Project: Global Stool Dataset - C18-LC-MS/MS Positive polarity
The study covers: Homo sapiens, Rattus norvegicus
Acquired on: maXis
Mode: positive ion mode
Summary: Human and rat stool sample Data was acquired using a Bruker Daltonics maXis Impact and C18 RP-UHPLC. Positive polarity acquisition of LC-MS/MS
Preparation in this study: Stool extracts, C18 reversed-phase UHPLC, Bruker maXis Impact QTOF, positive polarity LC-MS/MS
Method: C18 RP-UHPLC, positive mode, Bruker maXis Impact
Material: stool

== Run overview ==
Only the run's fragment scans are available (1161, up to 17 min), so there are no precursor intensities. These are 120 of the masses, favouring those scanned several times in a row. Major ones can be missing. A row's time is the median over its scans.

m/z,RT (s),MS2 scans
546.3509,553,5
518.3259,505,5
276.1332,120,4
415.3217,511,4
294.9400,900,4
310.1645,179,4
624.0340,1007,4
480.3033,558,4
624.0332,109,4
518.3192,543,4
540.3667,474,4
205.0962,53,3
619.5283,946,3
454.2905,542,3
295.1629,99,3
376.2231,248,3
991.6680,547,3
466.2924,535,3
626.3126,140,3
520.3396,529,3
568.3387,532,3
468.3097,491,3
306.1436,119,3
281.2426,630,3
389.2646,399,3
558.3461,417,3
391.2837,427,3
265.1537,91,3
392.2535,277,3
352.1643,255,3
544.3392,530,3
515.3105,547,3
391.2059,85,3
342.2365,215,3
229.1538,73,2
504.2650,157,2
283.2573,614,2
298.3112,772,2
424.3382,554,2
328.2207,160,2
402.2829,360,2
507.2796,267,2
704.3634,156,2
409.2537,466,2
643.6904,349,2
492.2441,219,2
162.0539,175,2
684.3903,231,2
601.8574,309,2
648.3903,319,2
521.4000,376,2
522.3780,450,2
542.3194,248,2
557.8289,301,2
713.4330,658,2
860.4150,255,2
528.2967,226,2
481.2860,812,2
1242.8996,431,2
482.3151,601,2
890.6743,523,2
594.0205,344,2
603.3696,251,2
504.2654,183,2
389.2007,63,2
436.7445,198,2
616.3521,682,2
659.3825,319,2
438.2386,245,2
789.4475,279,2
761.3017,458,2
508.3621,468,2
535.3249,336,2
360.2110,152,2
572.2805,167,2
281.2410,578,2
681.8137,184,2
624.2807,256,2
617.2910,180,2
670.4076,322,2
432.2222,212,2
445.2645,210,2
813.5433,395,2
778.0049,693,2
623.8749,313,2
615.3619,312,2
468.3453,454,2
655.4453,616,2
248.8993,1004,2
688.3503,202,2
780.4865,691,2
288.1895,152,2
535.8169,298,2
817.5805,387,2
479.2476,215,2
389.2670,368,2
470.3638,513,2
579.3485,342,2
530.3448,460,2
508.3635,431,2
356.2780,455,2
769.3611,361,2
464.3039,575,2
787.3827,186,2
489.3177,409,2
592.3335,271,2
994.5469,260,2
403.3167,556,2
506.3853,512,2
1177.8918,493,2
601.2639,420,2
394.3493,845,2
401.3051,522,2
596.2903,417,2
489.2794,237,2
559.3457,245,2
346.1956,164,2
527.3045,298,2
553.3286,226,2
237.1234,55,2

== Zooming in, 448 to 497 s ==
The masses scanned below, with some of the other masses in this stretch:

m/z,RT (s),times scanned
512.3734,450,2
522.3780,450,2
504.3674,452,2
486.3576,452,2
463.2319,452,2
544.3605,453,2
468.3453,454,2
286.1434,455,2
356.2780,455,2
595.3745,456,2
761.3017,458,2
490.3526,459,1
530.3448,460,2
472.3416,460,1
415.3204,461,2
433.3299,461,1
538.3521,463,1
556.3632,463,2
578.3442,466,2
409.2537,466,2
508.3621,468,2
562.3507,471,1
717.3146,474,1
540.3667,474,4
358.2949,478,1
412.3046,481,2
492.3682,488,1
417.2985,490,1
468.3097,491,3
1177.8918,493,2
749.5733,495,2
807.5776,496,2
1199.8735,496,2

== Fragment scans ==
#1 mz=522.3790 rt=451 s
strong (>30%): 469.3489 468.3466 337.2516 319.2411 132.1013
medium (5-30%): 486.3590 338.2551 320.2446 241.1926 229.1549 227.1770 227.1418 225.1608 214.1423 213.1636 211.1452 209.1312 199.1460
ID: Composition C30H52NO6+; not identified further. Estimated probability 1.00. Class: Steroids and steroid derivatives.
Peak assignments: 486.3590: C30H48NO4+; 468.3466: C30H46NO3+; 241.1926: C18H25+; 227.1770: C17H23+; 227.1418: C16H19O+; 225.1608: C17H21+; 214.1423: C11H20NO3+; 213.1636: C16H21+; 211.1452: C16H19+; 209.1312: C16H17+; 199.1460: C15H19+; 132.1013: C6H14NO2+

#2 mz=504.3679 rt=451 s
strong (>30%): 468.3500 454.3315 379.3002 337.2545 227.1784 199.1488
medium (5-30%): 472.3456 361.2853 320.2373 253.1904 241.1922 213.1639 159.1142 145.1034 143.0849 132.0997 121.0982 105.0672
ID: Tentative composition C30H50NO5+. Estimated probability 0.65.
Peak assignments: 468.3500: C30H46NO3+; 454.3315: C29H44NO3+; 379.3002: C27H39O+; 361.2853: C27H37+; 241.1922: C18H25+; 227.1784: C17H23+; 213.1639: C16H21+; 199.1488: C15H19+; 143.0849: C11H11+; 132.0997: C6H14NO2+

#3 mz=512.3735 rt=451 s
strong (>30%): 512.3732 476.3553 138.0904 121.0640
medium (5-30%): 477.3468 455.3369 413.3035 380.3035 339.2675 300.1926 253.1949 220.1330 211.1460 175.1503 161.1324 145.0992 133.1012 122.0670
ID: Tentative composition C32H50NO4+. Estimated probability 0.84. Class: Steroids and steroid derivatives.
Peak assignments: 512.3732: C32H50NO4+ (precursor); 476.3553: C32H46NO2+; 413.3035: C27H41O3+; 339.2675: C24H35O+; 300.1926: C19H26NO2+; 253.1949: C19H25+; 220.1330: C13H18NO2+; 211.1460: C16H19+; 161.1324: C12H17+; 145.0992: C11H13+; 138.0904: C8H12NO+; 133.1012: C10H13+; 121.0640: C8H9O+

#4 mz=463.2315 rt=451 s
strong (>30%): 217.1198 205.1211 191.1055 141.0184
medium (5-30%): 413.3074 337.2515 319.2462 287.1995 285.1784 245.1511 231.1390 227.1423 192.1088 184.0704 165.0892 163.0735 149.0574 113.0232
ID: Composition C25H35O8+; not identified further. Estimated probability 0.98.
Peak assignments: 287.1995: C19H27O2+; 245.1511: C16H21O2+; 231.1390: C15H19O2+; 227.1423: C16H19O+; 217.1198: C14H17O2+; 205.1211: C13H17O2+; 191.1055: C12H15O2+; 165.0892: C10H13O2+; 163.0735: C10H11O2+; 149.0574: C9H9O2+; 141.0184: C6H5O4+; 113.0232: C5H5O3+

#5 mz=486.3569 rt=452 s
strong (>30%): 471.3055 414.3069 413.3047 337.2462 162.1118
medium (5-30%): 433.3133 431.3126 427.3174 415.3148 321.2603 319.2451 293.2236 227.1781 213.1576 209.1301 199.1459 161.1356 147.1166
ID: Composition C30H48NO4+; not identified further. Another ion of the same compound would help confirm this. Estimated probability 0.93.
Peak assignments: 431.3126: C27H43O4+; 427.3174: C28H43O3+; 415.3148: C27H43O3+; 413.3047: C27H41O3+; 293.2236: C22H29+; 227.1781: C17H23+; 209.1301: C16H17+; 199.1459: C15H19+; 162.1118: C7H16NO3+; 147.1166: C11H15+

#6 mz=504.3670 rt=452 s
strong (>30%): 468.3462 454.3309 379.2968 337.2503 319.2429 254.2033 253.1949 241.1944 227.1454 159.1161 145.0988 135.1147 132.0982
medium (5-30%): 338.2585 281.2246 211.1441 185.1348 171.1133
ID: Composition C30H50NO5+; not identified further. Estimated probability 0.97. Class: Steroids and steroid derivatives.
Peak assignments: 468.3462: C30H46NO3+; 454.3309: C29H44NO3+; 379.2968: C27H39O+; 281.2246: C21H29+; 253.1949: C19H25+; 241.1944: C18H25+; 159.1161: C12H15+; 145.0988: C11H13+; 135.1147: C10H15+

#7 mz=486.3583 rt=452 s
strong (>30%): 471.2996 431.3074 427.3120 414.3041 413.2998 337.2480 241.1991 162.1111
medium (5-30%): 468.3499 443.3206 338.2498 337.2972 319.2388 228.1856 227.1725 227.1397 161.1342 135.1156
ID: Composition C30H48NO4+; not identified further. Another ion of the same compound would help confirm this.

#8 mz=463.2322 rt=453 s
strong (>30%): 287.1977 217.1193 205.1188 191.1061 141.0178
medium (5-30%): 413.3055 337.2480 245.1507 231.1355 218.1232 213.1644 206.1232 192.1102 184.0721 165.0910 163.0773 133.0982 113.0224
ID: Tentative composition C25H35O8+. Estimated probability 0.52.
Peak assignments: 287.1977: C19H27O2+; 245.1507: C16H21O2+; 231.1355: C15H19O2+; 217.1193: C14H17O2+; 213.1644: C16H21+; 191.1061: C12H15O2+; 165.0910: C10H13O2+; 141.0178: C6H5O4+; 113.0224: C5H5O3+

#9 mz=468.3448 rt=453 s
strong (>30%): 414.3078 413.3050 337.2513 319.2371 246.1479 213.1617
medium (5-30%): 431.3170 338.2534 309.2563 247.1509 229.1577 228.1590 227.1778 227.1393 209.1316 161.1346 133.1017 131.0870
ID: Tentative composition C27H47O6+. What was isolated is the M+1 isotope of that ion. Estimated probability 0.54.

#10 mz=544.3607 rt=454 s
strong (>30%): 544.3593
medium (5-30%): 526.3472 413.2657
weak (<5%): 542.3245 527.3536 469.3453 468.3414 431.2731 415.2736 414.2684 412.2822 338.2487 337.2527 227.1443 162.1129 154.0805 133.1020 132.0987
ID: Likely Leucocholic acid, CC(C)CC(NC(=O)CCC(C)C1CCC2C3C(O)CC4CC(O)CCC4(C)C3CC(O)C12C)C(=O)O or a close isomer (C30H51NO6, [M+Na]+). Estimated probability 0.74. Class: Steroids and steroid derivatives.
Ranked candidates for C30H51NO6 [M+Na]+: Leucocholic acid, CC(C)CC(NC(=O)CCC(C)C1CCC2C3C(O)CC4CC(O)CCC4(C)C3CC(O)C12C)C(=O)O: 0.26; Ile-CA, CCC(C)C(NC(=O)CCC(C)C1CCC2C3C(O)CC4CC(O)CCC4(C)C3CC(O)C12C)C(=O)O: 0.06; CC(CCC(=O)NCCCCCC(=O)O)C1CCC2C3C(O)CC4CC(O)CCC4(C)C3CC(O)C12C: 0.03; CCC(C)C(NC(=O)CCC(C)C1CCC2C3CC(O)C4CC(O)CCC4(C)C3CC(O)C12C)C(=O)O: 0.03; not listed: 0.62
Peak assignments: 544.3593: C30H51NNaO6+ (precursor); 526.3472: C30H49NNaO5+; 413.2657: C24H38NaO4+; 412.2822: C24H39NNaO3+; 338.2487: C16H36NO6+; 227.1443: C16H19O+; 162.1129: C7H16NO3+; 133.1020: C10H13+

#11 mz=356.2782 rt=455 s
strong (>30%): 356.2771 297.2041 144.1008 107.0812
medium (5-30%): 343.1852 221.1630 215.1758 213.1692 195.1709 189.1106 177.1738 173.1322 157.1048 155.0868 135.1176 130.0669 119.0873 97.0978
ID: Tentative composition C20H38NO4+. Much of the strong signal is not assigned to this ion.

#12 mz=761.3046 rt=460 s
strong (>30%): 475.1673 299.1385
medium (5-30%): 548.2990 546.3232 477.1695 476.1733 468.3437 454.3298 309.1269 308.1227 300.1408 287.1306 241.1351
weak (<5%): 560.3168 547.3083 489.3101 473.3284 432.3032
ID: [M+H]+ of C39H44N4O12; a weak lead is Bilirubin glucuronide, C=CC1=C(C)C(=Cc2[nH]c(Cc3[nH]c(C=C4NC(=O)C(C)=C4C=C)c(C)c3CCC(=O)O)c(CCC(=O)OC3OC(C(=O)O)C(O)C(O)C3O)c2C)NC1=O or something close to it. Estimated probability 0.52. Class: Tetrapyrroles and derivatives.
Ranked candidates for C39H44N4O12 [M+H]+: Bilirubin glucuronide, C=CC1=C(C)C(=Cc2[nH]c(Cc3[nH]c(C=C4NC(=O)C(C)=C4C=C)c(C)c3CCC(=O)O)c(CCC(=O)OC3OC(C(=O)O)C(O)C(O)C3O)c2C)NC1=O: 0.22; mono(glucosyluronic acid)bilirubin, C=CC1=C(C)C(=Cc2[nH]c(Cc3[nH]c(C=C4NC(=O)C(C)=C4C=C)c(C)c3CCC(=O)OC3OC(C(=O)O)C(O)C(O)C3O)c(CCC(=O)O)c2C)NC1=O: 0.21; C=CC1=C(C)C(=Cc2[nH]c(Cc3[nH]c(C=C4NC(=O)C(C)=C4C=C)c(C)c3CCC(=O)O)c(CCC(=O)OC3C(O)C(O)OC(C(=O)O)C3O)c2C)NC1=O: 0.03; C=CC1=C(C)C(=Cc2[nH]c(Cc3[nH]c(C=C4NC(=O)C(C)=C4C=C)c(C)c3CCC(=O)O)c(CCC(=O)OC3C(O)OC(C(=O)O)C(O)C3O)c2C)NC1=O: 0.03; not listed: 0.51
Peak assignments: 308.1227: C14H18N3O5+; 241.1351: C15H17N2O+

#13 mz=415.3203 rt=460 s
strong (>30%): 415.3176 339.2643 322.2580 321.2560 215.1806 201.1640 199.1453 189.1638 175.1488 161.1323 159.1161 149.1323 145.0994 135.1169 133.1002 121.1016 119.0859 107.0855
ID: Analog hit: a known compound | COC(=O)CCC(C)C1CCC2C3CCC4C=CCCC4(C)C3CC(O)C12C | [M+H-H2O]+ | delta +44.0262 | +C2H4O. That gives C27H43O3+. The formula is firmer than the structure.
Peak assignments: 415.3176: C27H43O3+ (precursor); 339.2643: C24H35O+; 321.2560: C24H33+; 215.1806: C16H23+; 201.1640: C15H21+; 199.1453: C15H19+; 189.1638: C14H21+; 175.1488: C13H19+; 161.1323: C12H17+; 159.1161: C12H15+; 149.1323: C11H17+; 145.0994: C11H13+; 135.1169: C10H15+; 133.1002: C10H13+; 121.1016: C9H13+; 119.0859: C9H11+; 107.0855: C8H11+

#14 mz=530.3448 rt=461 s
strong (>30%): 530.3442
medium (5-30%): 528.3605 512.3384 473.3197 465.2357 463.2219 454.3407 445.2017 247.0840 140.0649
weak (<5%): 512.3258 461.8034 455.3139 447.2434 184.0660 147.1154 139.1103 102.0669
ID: Tentative composition C29H49NNaO6+. This scan alone may not settle the call.

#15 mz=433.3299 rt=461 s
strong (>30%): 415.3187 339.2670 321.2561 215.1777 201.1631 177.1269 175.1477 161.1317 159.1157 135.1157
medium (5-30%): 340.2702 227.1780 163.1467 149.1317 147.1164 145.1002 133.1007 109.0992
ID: Likely CC(CCC(=O)OCCCO)C1CCC2C3C(O)CC4CC(O)CCC4(C)C3CCC12C or a close isomer (C27H46O5, [M+H-H2O]+). Estimated probability 0.74. Class: Steroids and steroid derivatives.
Ranked candidates for C27H46O5 [M+H-H2O]+: CC(CCC(=O)OCCCO)C1CCC2C3C(O)CC4CC(O)CCC4(C)C3CCC12C: 0.22; CC(CCC(=O)OCCCO)C1CCC2C3CC(O)C4CC(O)CCC4(C)C3CCC12C (in silico): 0.08; not listed: 0.70
Peak assignments: 415.3187: C27H43O3+; 339.2670: C24H35O+; 321.2561: C24H33+; 227.1780: C17H23+; 215.1777: C16H23+; 201.1631: C15H21+; 177.1269: C12H17O+; 175.1477: C13H19+; 163.1467: C12H19+; 161.1317: C12H17+; 159.1157: C12H15+; 149.1317: C11H17+; 147.1164: C11H15+; 145.1002: C11H13+; 135.1157: C10H15+; 133.1007: C10H13+; 109.0992: C8H13+

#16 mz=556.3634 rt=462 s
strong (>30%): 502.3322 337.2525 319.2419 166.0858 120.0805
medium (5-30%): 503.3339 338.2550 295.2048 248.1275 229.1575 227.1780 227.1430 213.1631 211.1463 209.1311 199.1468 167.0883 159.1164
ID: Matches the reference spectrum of Phe-CA. Formula C33H49NO6, ion [M+H]+, structure CC(CCC(=O)NC(Cc1ccccc1)C(=O)O)C1CCC2C3C(O)CC4CC(O)CCC4(C)C3CC(O)C12C.
Peak assignments: 502.3322: C33H44NO3+; 337.2525: C24H33O+; 319.2419: C24H31+; 295.2048: C21H27O+; 248.1275: C14H18NO3+ (*C(C)CCC(=O)NC(Cc1ccccc1)C(=O)O); 229.1575: C16H21O+; 227.1780: C17H23+; 227.1430: C16H19O+; 213.1631: C16H21+; 211.1463: C16H19+; 209.1311: C16H17+; 199.1468: C15H19+; 166.0858: C9H12NO2+ (*NC(Cc1ccccc1)C(=O)O); 159.1164: C12H15+; 120.0805: C8H10N+ phenylalanine immonium

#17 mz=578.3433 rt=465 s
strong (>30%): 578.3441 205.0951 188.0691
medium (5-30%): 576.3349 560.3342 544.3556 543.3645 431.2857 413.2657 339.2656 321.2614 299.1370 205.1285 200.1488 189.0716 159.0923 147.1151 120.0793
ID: Elutes with scan 16, and together they fit one molecule, C33H49NO6, as [M+H]+ there and [M+Na]+ here. [M+Na]+ of C33H49NO6; a weak lead is Phe-CA, CC(CCC(=O)NC(Cc1ccccc1)C(=O)O)C1CCC2C3C(O)CC4CC(O)CCC4(C)C3CC(O)C12C or something close to it. Another ion of the same compound would help confirm this. Estimated probability 0.67.
Peak assignments: 578.3441: C33H49NNaO6+ (precursor); 560.3342: C33H47NNaO5+; 431.2857: C28H40NaO2+; 321.2614: C17H37O5+; 299.1370: C20H20NaO+

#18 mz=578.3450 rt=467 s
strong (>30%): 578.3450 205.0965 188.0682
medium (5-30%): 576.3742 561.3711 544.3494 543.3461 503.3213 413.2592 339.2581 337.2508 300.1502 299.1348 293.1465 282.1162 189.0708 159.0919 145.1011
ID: Elutes with scan 16, and the two masses fit one molecule, C33H49NO6, as [M+H]+ there and [M+Na]+ here. Likely Phe-CA, CC(CCC(=O)NC(Cc1ccccc1)C(=O)O)C1CCC2C3C(O)CC4CC(O)CCC4(C)C3CC(O)C12C (C33H49NO6, [M+Na]+). Estimated probability 0.75. Class: Steroids and steroid derivatives. Another ion of the same compound would help confirm this.
Peak assignments: 578.3450: C33H49NNaO6+ (precursor); 145.1011: C11H13+

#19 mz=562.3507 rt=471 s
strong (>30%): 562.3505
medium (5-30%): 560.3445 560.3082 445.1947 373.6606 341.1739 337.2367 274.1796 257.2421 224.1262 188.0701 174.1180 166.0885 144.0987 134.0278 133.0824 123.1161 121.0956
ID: Tentatively Phe-DCA, CC(CCC(=O)NC(Cc1ccccc1)C(=O)O)C1CCC2C3CCC4CC(O)CCC4(C)C3CC(O)C12C (C33H49NO5, [M+Na]+). Estimated probability 0.68. Class: Steroids and steroid derivatives. Another ion of the same compound would help confirm this.
Peak assignments: 188.0701: C11H10NO2+; 123.1161: C9H15+

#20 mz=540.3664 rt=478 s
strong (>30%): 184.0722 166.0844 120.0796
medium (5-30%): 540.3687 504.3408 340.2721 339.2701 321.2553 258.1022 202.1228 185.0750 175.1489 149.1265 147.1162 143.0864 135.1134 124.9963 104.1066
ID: Appears at about the same time as scan 19, and the two masses fit one molecule, C33H49NO5, as [M+Na]+ there and [M+H]+ here. Without that clue: Precursor loses 2 H2O to 504.3408. Fragments with one fitting formula: 149.1265 C6H17N2O2+, 104.1066 C5H14NO+. Commonly read as 104.1066 (choline), though other structures fit.

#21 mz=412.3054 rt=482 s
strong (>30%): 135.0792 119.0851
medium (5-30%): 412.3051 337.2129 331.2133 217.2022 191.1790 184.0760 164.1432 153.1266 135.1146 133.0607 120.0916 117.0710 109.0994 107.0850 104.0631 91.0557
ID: Tentative composition C23H42NO5+. This scan alone may not settle the call. Estimated probability 0.80.
Peak assignments: 412.3051: C23H42NO5+ (precursor); 191.1790: C14H23+; 184.0760: C12H10NO+; 164.1432: C11H18N+; 153.1266: C10H17O+; 135.1146: C10H15+; 135.0792: C9H11O+; 119.0851: C9H11+; 117.0710: C9H9+; 109.0994: C8H13+; 107.0850: C8H11+

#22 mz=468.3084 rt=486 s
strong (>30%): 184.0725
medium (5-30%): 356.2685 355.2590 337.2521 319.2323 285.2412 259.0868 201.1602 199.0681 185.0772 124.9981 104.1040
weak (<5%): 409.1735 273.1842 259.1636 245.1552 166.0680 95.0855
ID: Composition C22H47NO7P+; not identified further. Estimated probability 0.93. Class: Glycerophospholipids.
Peak assignments: 355.2590: C17H40O5P+; 285.2412: C17H33O3+; 245.1552: C16H21O2+; 184.0725: C5H15NO4P+; 124.9981: C2H6O4P+; 95.0855: C7H11+

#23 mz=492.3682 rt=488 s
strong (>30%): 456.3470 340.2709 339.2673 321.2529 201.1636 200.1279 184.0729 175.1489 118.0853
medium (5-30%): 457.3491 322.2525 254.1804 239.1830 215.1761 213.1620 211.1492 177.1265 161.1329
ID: C29H49NO5, [M+H]+: Val-UDCA or an isomer (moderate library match). CC(C)C(NC(=O)CCC(C)C1CCC2C3C(O)CC4CC(O)CCC4(C)C3CCC12C)C(=O)O.
Peak assignments: 456.3470: C29H46NO3+; 213.1620: C16H21+; 211.1492: C16H19+; 201.1636: C15H21+; 200.1279: C10H18NO3+; 177.1265: C12H17O+; 175.1489: C13H19+; 161.1329: C12H17+; 118.0853: C5H12NO2+

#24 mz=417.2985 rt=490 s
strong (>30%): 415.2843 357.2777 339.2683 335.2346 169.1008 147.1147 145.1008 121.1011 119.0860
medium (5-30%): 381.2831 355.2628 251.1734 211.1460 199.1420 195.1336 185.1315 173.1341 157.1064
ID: Tentative composition C26H41O4+. Estimated probability 0.73.
Ranked candidates for C26H40O4 [M+H]+: CC(=O)OC1CCC2(C)C(=CCC3C2CCC2(C)C(C(C)CCC(=O)O)CCC32)C1: 0.18; CC(=O)OC1CCC2(C)C(CCC3C2CC(=O)C2(C)C(C(C)CCC=O)CCC32)C1: 0.04; not listed: 0.78
Peak assignments: 357.2777: C24H37O2+; 355.2628: C24H35O2+; 339.2683: C24H35O+; 335.2346: C24H31O+; 211.1460: C16H19+; 185.1315: C14H17+; 169.1008: C13H13+; 147.1147: C11H15+; 145.1008: C11H13+; 121.1011: C9H13+; 119.0860: C9H11+

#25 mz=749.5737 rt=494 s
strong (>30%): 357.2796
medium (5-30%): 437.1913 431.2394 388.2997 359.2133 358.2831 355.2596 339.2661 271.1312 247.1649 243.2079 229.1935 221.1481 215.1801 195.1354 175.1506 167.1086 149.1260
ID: Tentative composition C48H77O6+. Estimated probability 0.52.
Peak assignments: 431.2394: C25H35O6+; 357.2796: C24H37O2+; 355.2596: C24H35O2+; 339.2661: C24H35O+; 271.1312: C17H19O3+; 243.2079: C18H27+; 229.1935: C17H25+; 215.1801: C16H23+; 195.1354: C12H19O2+

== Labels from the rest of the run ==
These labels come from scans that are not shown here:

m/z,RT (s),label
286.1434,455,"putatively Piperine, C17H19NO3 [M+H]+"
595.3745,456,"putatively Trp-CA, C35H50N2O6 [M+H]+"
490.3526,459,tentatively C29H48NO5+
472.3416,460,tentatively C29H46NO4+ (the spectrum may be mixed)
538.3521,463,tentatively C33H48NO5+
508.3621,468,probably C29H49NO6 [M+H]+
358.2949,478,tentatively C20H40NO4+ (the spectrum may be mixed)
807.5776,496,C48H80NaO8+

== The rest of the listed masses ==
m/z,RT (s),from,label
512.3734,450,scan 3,tentatively C32H50NO4+
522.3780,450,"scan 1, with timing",probably [M+H]+ of the molecule that gives 544.3605 (likely Leucocholic acid or an isomer)
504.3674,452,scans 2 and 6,tentatively C30H50NO5+
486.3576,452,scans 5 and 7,probably C30H48NO4+
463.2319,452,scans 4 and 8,C25H35O8+
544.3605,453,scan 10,"likely Leucocholic acid or an isomer, C30H51NO6 [M+Na]+"
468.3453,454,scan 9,perhaps an isotope peak of C27H47O6+
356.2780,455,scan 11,tentatively C20H38NO4+ (the spectrum may be mixed)
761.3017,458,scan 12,"tentatively Bilirubin glucuronide or an isomer, C39H44N4O12 [M+H]+"
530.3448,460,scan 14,tentatively C29H49NNaO6+
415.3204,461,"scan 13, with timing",probably [M+H-2H2O]+ of the molecule that gives 433.3299 (C27H46O5)
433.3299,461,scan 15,"likely CC(CCC(=O)OCCCO)C1CCC2C3C(O)CC4CC(O)CCC4(C)C3CCC12C or an isomer, C27H46O5 [M+H-H2O]+"
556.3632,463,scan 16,"putatively Phe-CA, C33H49NO6 [M+H]+"
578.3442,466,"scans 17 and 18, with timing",probably [M+Na]+ of the molecule that gives 556.3632 (putatively Phe-CA)
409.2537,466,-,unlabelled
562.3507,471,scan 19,"tentatively Phe-DCA, C33H49NO5 [M+Na]+"
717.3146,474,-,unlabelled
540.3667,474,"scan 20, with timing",probably [M+H]+ of the molecule that gives 562.3507 (tentatively Phe-DCA)
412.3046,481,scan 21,tentatively C23H42NO5+
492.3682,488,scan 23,"tentatively Val-UDCA or an isomer, C29H49NO5 [M+H]+"
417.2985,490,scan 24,tentatively C26H41O4+
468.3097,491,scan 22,C22H47NO7P+
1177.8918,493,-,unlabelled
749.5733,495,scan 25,tentatively C48H77O6+
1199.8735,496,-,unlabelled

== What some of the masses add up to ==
- At 453 s, 2 masses probably come from one molecule, likely Leucocholic acid or an isomer (C30H51NO6): 544.3605 [M+Na]+ and 522.3780 [M+H]+.
- At 461 s, 2 masses probably come from one molecule, likely CC(CCC(=O)OCCCO)C1CCC2C3C(O)CC4CC(O)CCC4(C)C3CCC12C or an isomer (C27H46O5): 433.3299 [M+H-H2O]+ and 415.3204 [M+H-2H2O]+.
- At 463 s, 2 masses probably come from one molecule, putatively Phe-CA (C33H49NO6): 556.3632 [M+H]+ and 578.3442 [M+Na]+.
- At 471 s, 2 masses probably come from one molecule, tentatively Phe-DCA (C33H49NO5): 562.3507 [M+Na]+ and 540.3667 [M+H]+.